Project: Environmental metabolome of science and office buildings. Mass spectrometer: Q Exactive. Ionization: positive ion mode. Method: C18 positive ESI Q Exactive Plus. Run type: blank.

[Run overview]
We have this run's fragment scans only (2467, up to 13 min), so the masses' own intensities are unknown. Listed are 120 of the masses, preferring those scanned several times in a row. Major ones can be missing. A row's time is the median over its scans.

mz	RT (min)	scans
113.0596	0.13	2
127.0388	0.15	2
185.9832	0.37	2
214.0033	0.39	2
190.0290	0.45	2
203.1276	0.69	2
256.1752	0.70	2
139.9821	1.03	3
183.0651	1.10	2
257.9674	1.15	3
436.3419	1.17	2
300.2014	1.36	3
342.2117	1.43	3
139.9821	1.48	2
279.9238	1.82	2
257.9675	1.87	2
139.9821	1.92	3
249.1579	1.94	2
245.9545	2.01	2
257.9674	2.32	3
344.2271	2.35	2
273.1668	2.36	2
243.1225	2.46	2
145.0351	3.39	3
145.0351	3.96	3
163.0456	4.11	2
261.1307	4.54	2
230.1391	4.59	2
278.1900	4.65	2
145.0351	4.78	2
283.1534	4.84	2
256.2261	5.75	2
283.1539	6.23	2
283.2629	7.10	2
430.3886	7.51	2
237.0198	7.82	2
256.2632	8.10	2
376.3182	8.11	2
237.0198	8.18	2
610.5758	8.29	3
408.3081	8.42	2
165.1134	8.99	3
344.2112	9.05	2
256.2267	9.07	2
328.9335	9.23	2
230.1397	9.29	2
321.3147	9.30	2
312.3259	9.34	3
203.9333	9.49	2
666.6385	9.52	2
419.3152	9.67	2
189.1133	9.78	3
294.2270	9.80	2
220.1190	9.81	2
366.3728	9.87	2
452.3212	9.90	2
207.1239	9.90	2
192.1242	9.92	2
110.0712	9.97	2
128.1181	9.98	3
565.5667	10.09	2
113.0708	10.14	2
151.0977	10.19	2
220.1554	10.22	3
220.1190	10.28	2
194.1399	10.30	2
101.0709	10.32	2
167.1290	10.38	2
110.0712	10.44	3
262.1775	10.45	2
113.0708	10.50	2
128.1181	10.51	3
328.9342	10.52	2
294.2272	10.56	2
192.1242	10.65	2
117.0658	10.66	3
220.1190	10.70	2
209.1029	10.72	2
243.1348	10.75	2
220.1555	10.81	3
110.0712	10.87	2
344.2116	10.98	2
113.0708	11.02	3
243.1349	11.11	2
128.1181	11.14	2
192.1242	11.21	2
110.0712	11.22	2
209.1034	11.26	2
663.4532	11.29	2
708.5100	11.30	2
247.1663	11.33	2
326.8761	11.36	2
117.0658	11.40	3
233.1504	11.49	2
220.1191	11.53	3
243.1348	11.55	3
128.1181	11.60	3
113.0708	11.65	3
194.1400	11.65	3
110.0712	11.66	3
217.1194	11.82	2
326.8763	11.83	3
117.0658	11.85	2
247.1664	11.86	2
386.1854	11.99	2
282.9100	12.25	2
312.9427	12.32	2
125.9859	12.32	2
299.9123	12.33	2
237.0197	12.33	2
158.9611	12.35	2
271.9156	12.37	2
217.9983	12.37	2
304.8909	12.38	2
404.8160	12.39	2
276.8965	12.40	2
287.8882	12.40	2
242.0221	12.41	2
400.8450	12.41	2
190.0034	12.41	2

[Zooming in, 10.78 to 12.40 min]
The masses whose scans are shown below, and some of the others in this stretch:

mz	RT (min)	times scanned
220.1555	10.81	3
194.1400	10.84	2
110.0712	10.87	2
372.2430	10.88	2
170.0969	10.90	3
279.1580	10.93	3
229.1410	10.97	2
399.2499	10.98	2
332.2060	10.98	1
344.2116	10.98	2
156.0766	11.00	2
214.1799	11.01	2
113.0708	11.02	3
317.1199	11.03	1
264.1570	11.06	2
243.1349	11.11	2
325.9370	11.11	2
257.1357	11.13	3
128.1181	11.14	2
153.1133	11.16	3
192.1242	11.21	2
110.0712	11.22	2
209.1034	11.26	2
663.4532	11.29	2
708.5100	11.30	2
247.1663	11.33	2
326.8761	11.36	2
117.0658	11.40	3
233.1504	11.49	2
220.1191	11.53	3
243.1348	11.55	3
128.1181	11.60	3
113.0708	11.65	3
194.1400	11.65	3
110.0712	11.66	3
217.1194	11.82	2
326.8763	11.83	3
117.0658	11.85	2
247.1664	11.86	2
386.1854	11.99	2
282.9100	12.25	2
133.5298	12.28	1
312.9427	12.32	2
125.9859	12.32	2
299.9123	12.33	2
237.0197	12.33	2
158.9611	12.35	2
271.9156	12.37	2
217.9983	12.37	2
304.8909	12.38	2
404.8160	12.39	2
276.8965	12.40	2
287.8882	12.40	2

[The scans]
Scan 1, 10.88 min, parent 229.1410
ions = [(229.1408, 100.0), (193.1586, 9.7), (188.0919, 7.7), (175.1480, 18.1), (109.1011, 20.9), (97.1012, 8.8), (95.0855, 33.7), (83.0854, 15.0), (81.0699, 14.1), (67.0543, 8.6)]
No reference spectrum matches. Formula: undetermined.

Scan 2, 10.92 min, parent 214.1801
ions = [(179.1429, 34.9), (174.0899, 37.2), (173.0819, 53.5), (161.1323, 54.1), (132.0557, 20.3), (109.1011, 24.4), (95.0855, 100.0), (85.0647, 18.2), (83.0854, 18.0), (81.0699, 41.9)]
C12H24NO2+; most likely C12H20O2 as [M+NH4]+. No structure assigned.
Assigned peaks: 81.0699 = C6H9+ | 83.0854 = C6H11+ | 85.0647 = C5H9O+ | 95.0855 = C7H11+ | 109.1011 = C8H13+ | 161.1323 = C12H17+ loss of 2 H2O + NH3 | 179.1429 = C12H19O+ loss of H2O + NH3

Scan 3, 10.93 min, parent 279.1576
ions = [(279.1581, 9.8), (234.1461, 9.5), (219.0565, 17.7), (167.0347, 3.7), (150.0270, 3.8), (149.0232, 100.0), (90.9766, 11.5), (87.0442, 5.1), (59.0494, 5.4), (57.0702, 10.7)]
C16H23O4+; most likely C16H22O4 as [M+H]+. No structure assigned. Likely class: Benzene and substituted derivatives.
Structure candidates for C16H22O4 [M+H]+, most likely first: Dibutyl phthalate, CCCCOC(=O)c1ccccc1C(=O)OCCCC, p=0.20 | MEHP, CCCCC(CC)COC(=O)c1ccccc1C(=O)O, p=0.11 | Diisobutyl phthalate, CC(C)COC(=O)c1ccccc1C(=O)OCC(C)C, p=0.10 | Octyl hydrogen phthalate, CCCCCCCCOC(=O)c1ccccc1C(=O)O, p=0.04 | none of these, p=0.55
Assigned peaks: 57.0702 = C4H9+ | 59.0494 = C3H7O+ | 87.0442 = C4H7O2+ | 149.0232 = C8H5O3+ | 279.1581 = precursor

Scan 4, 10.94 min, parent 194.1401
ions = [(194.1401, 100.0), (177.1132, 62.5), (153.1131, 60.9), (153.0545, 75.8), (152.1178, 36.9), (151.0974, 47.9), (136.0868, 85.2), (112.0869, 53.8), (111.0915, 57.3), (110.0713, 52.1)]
Tentative composition C9H16N5+.
Assigned peaks: 110.0713 = C5H8N3+ loss of C4H8N2 | 111.0915 = C6H11N2+ loss of C3H5N3 | 112.0869 = C5H10N3+ loss of C4H6N2 | 136.0868 = C7H10N3+ loss of C2H6N2 | 151.0974 = C7H11N4+ loss of C2H5N | 152.1178 = C8H14N3+ loss of CH2N2 | 153.1131 = C7H13N4+ loss of C2H3N | 194.1401 = precursor

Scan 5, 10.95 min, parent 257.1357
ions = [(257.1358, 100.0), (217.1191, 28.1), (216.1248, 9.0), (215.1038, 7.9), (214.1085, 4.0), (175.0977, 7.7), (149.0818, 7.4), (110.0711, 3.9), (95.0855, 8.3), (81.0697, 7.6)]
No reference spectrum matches. Formula: undetermined. Fragments with one fitting formula: 149.0818 C7H9N4+, 110.0711 C5H8N3+, 95.0855 C7H11+, 81.0697 C6H9+.

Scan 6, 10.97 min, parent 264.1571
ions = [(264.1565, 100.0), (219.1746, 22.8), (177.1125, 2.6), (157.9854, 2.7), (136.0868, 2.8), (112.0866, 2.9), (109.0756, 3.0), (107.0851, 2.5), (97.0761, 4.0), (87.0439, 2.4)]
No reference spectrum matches. Formula: undetermined. Fragments with one fitting formula: 112.0866 C5H10N3+, 107.0851 C8H11+, 97.0761 C5H9N2+, 87.0439 C4H7O2+.

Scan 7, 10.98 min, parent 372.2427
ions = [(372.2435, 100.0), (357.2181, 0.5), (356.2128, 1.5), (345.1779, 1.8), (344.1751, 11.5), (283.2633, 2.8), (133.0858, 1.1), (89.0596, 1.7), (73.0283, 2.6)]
Tentative composition C25H30N3+.

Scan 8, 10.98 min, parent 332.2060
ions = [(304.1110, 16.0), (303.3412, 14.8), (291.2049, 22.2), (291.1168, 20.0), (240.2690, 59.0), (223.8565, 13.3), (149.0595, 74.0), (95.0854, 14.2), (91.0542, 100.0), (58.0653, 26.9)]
Tentative composition C16H30NO6+. This spectrum alone may not be enough to confirm it.
Assigned peaks: 58.0653 = C3H8N+ | 91.0542 = C7H7+ | 95.0854 = C7H11+ | 149.0595 = C9H9O2+

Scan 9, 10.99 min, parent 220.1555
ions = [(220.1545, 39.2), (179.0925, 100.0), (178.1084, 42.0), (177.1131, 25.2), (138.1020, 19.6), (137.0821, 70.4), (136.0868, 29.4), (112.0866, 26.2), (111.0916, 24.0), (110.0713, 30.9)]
Tentative composition C11H18N5+.
Assigned peaks: 110.0713 = C5H8N3+ | 111.0916 = C6H11N2+ | 112.0866 = C5H10N3+ | 136.0868 = C7H10N3+ loss of C4H8N2 | 137.0821 = C6H9N4+ loss of C5H9N | 138.1020 = C7H12N3+ loss of C4H6N2 | 178.1084 = C8H12N5+ loss of C3H6 | 220.1545 = precursor

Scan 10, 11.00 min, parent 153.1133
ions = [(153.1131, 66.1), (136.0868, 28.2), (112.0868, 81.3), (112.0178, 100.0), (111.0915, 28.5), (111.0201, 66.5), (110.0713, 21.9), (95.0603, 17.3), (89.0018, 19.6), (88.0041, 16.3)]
The ion is C7H13N4+.

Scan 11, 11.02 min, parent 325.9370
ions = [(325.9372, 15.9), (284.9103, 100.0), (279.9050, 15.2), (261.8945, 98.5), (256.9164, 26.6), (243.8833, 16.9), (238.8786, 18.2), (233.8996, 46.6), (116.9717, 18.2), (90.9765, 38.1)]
Reads as inorganic or metal-containing ion.

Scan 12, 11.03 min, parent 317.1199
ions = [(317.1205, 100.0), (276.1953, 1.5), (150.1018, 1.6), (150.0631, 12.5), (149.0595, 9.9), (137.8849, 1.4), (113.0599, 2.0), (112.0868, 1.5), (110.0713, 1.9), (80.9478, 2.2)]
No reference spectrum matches. Formula candidates: C10H17N6O6+, score 0.19. Fragments with one fitting formula: 150.1018 C8H12N3+, 113.0599 C6H9O2+, 112.0868 C5H10N3+, 110.0713 C5H8N3+.

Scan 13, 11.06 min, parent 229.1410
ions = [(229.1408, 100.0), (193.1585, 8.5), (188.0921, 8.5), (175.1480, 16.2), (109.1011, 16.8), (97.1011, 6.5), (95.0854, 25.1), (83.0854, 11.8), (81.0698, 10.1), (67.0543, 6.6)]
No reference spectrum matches. Formula: undetermined.

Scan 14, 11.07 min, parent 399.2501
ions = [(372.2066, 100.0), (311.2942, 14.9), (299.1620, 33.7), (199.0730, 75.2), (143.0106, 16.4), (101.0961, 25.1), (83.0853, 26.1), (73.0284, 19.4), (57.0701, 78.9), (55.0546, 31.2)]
[M+H]+ of C18H39O7P: Tri(butoxyethyl)phosphate, CCCCOCCOP(=O)(OCCOCCCC)OCCOCCCC. Likely class: Organic phosphoric acids and derivatives.
Structure candidates for C18H39O7P [M+H]+, most likely first: Tri(butoxyethyl)phosphate, CCCCOCCOP(=O)(OCCOCCCC)OCCOCCCC, p=0.94 | none of these, p=0.06
Assigned peaks: 55.0546 = C4H7+ | 57.0701 = C4H9+ (*CCCC) | 73.0284 = C3H5O2+ | 83.0853 = C6H11+ | 101.0961 = C6H13O+ (*CCOCCCC) | 143.0106 = C2H8O5P+ | 199.0730 = C6H16O5P+ | 299.1620 = C12H28O6P+ (*OP(=O)(OCCOCCCC)OCCOCCCC)

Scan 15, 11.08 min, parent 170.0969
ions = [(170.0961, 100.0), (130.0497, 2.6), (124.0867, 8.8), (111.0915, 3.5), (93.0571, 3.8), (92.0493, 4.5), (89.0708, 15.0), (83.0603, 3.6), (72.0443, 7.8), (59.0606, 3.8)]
Tentative composition C12H12N+.

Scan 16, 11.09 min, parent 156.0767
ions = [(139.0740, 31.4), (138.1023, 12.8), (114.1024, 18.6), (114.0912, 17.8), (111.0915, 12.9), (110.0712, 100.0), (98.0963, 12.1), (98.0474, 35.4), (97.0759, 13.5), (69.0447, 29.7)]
[M+H]+ of C6H9N3O2, probably histidine, NC(Cc1c[nH]cn1)C(=O)O.
Structure candidates for C6H9N3O2 [M+H]+, most likely first: histidine, NC(Cc1c[nH]cn1)C(=O)O, p=0.76 | none of these, p=0.24
Assigned peaks: 69.0447 = C3H5N2+ loss of C3H5NO2 | 97.0759 = C5H9N2+ loss of CHNO2 | 110.0712 = C5H8N3+ histidine immonium | 139.0740 = C6H9N3O+•

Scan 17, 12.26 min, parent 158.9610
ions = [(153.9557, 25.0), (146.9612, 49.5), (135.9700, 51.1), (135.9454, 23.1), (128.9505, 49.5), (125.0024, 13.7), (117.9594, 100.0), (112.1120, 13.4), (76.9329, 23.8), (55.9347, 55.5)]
Reads as inorganic or metal-containing ion.

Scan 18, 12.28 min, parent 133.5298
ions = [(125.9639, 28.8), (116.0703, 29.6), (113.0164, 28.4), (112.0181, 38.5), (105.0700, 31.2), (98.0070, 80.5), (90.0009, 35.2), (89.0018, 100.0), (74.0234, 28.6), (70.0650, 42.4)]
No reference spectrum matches. Formula: undetermined.

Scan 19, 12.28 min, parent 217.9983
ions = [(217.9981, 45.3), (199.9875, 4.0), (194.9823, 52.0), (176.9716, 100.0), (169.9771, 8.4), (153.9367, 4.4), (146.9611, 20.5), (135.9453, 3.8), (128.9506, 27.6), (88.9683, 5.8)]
Reads as inorganic or metal-containing ion.

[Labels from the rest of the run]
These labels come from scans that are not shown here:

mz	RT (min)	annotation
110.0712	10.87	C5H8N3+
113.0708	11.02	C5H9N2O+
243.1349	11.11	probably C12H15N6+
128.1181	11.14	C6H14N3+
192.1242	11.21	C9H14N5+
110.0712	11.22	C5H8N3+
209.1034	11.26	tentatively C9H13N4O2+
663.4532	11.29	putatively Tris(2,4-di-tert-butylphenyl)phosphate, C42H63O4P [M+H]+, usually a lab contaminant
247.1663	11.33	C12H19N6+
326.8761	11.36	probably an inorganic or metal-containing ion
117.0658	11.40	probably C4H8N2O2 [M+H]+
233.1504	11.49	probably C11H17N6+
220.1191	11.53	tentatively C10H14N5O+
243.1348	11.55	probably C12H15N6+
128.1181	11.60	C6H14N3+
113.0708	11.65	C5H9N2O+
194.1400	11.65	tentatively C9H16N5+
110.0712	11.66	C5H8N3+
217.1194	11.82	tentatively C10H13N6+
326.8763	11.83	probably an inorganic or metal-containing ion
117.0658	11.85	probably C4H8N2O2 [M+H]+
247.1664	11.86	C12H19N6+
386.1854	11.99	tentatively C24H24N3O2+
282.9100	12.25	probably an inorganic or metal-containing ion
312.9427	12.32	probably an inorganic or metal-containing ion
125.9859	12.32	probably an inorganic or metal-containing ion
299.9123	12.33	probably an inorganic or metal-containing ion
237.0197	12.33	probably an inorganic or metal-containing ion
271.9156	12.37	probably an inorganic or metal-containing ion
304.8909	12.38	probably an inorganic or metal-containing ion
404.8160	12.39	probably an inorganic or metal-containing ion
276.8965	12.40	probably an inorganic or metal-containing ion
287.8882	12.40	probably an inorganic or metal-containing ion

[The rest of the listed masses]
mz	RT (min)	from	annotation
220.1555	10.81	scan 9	tentatively C11H18N5+
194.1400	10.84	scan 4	tentatively C9H16N5+
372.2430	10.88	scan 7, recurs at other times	tentatively C25H30N3+ (perhaps background, or a peak's tail)
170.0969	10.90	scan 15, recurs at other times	tentatively C12H12N+ (perhaps background, or a peak's tail)
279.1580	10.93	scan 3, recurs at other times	probably C16H22O4 [M+H]+ (perhaps background, or a peak's tail)
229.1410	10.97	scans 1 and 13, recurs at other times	unknown (perhaps background, or a peak's tail)
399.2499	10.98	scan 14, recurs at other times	Tri(butoxyethyl)phosphate, C18H39O7P [M+H]+, usually a lab contaminant (perhaps background, or a peak's tail)
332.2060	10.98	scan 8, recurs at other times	tentatively C16H30NO6+ (perhaps background, or a peak's tail)
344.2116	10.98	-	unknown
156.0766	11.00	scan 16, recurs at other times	likely histidine, C6H9N3O2 [M+H]+ (perhaps background, or a peak's tail)
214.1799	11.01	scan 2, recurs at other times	probably C12H20O2 [M+NH4]+ (perhaps background, or a peak's tail)
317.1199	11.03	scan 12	unknown
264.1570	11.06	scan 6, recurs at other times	unknown (perhaps background, or a peak's tail)
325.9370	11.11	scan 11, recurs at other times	probably an inorganic or metal-containing ion (perhaps background, or a peak's tail)
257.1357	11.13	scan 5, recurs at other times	unknown (perhaps background, or a peak's tail)
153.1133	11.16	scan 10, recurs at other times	probably C7H13N4+ (perhaps background, or a peak's tail)
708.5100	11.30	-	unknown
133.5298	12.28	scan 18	unknown
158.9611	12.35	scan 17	probably an inorganic or metal-containing ion
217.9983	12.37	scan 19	probably an inorganic or metal-containing ion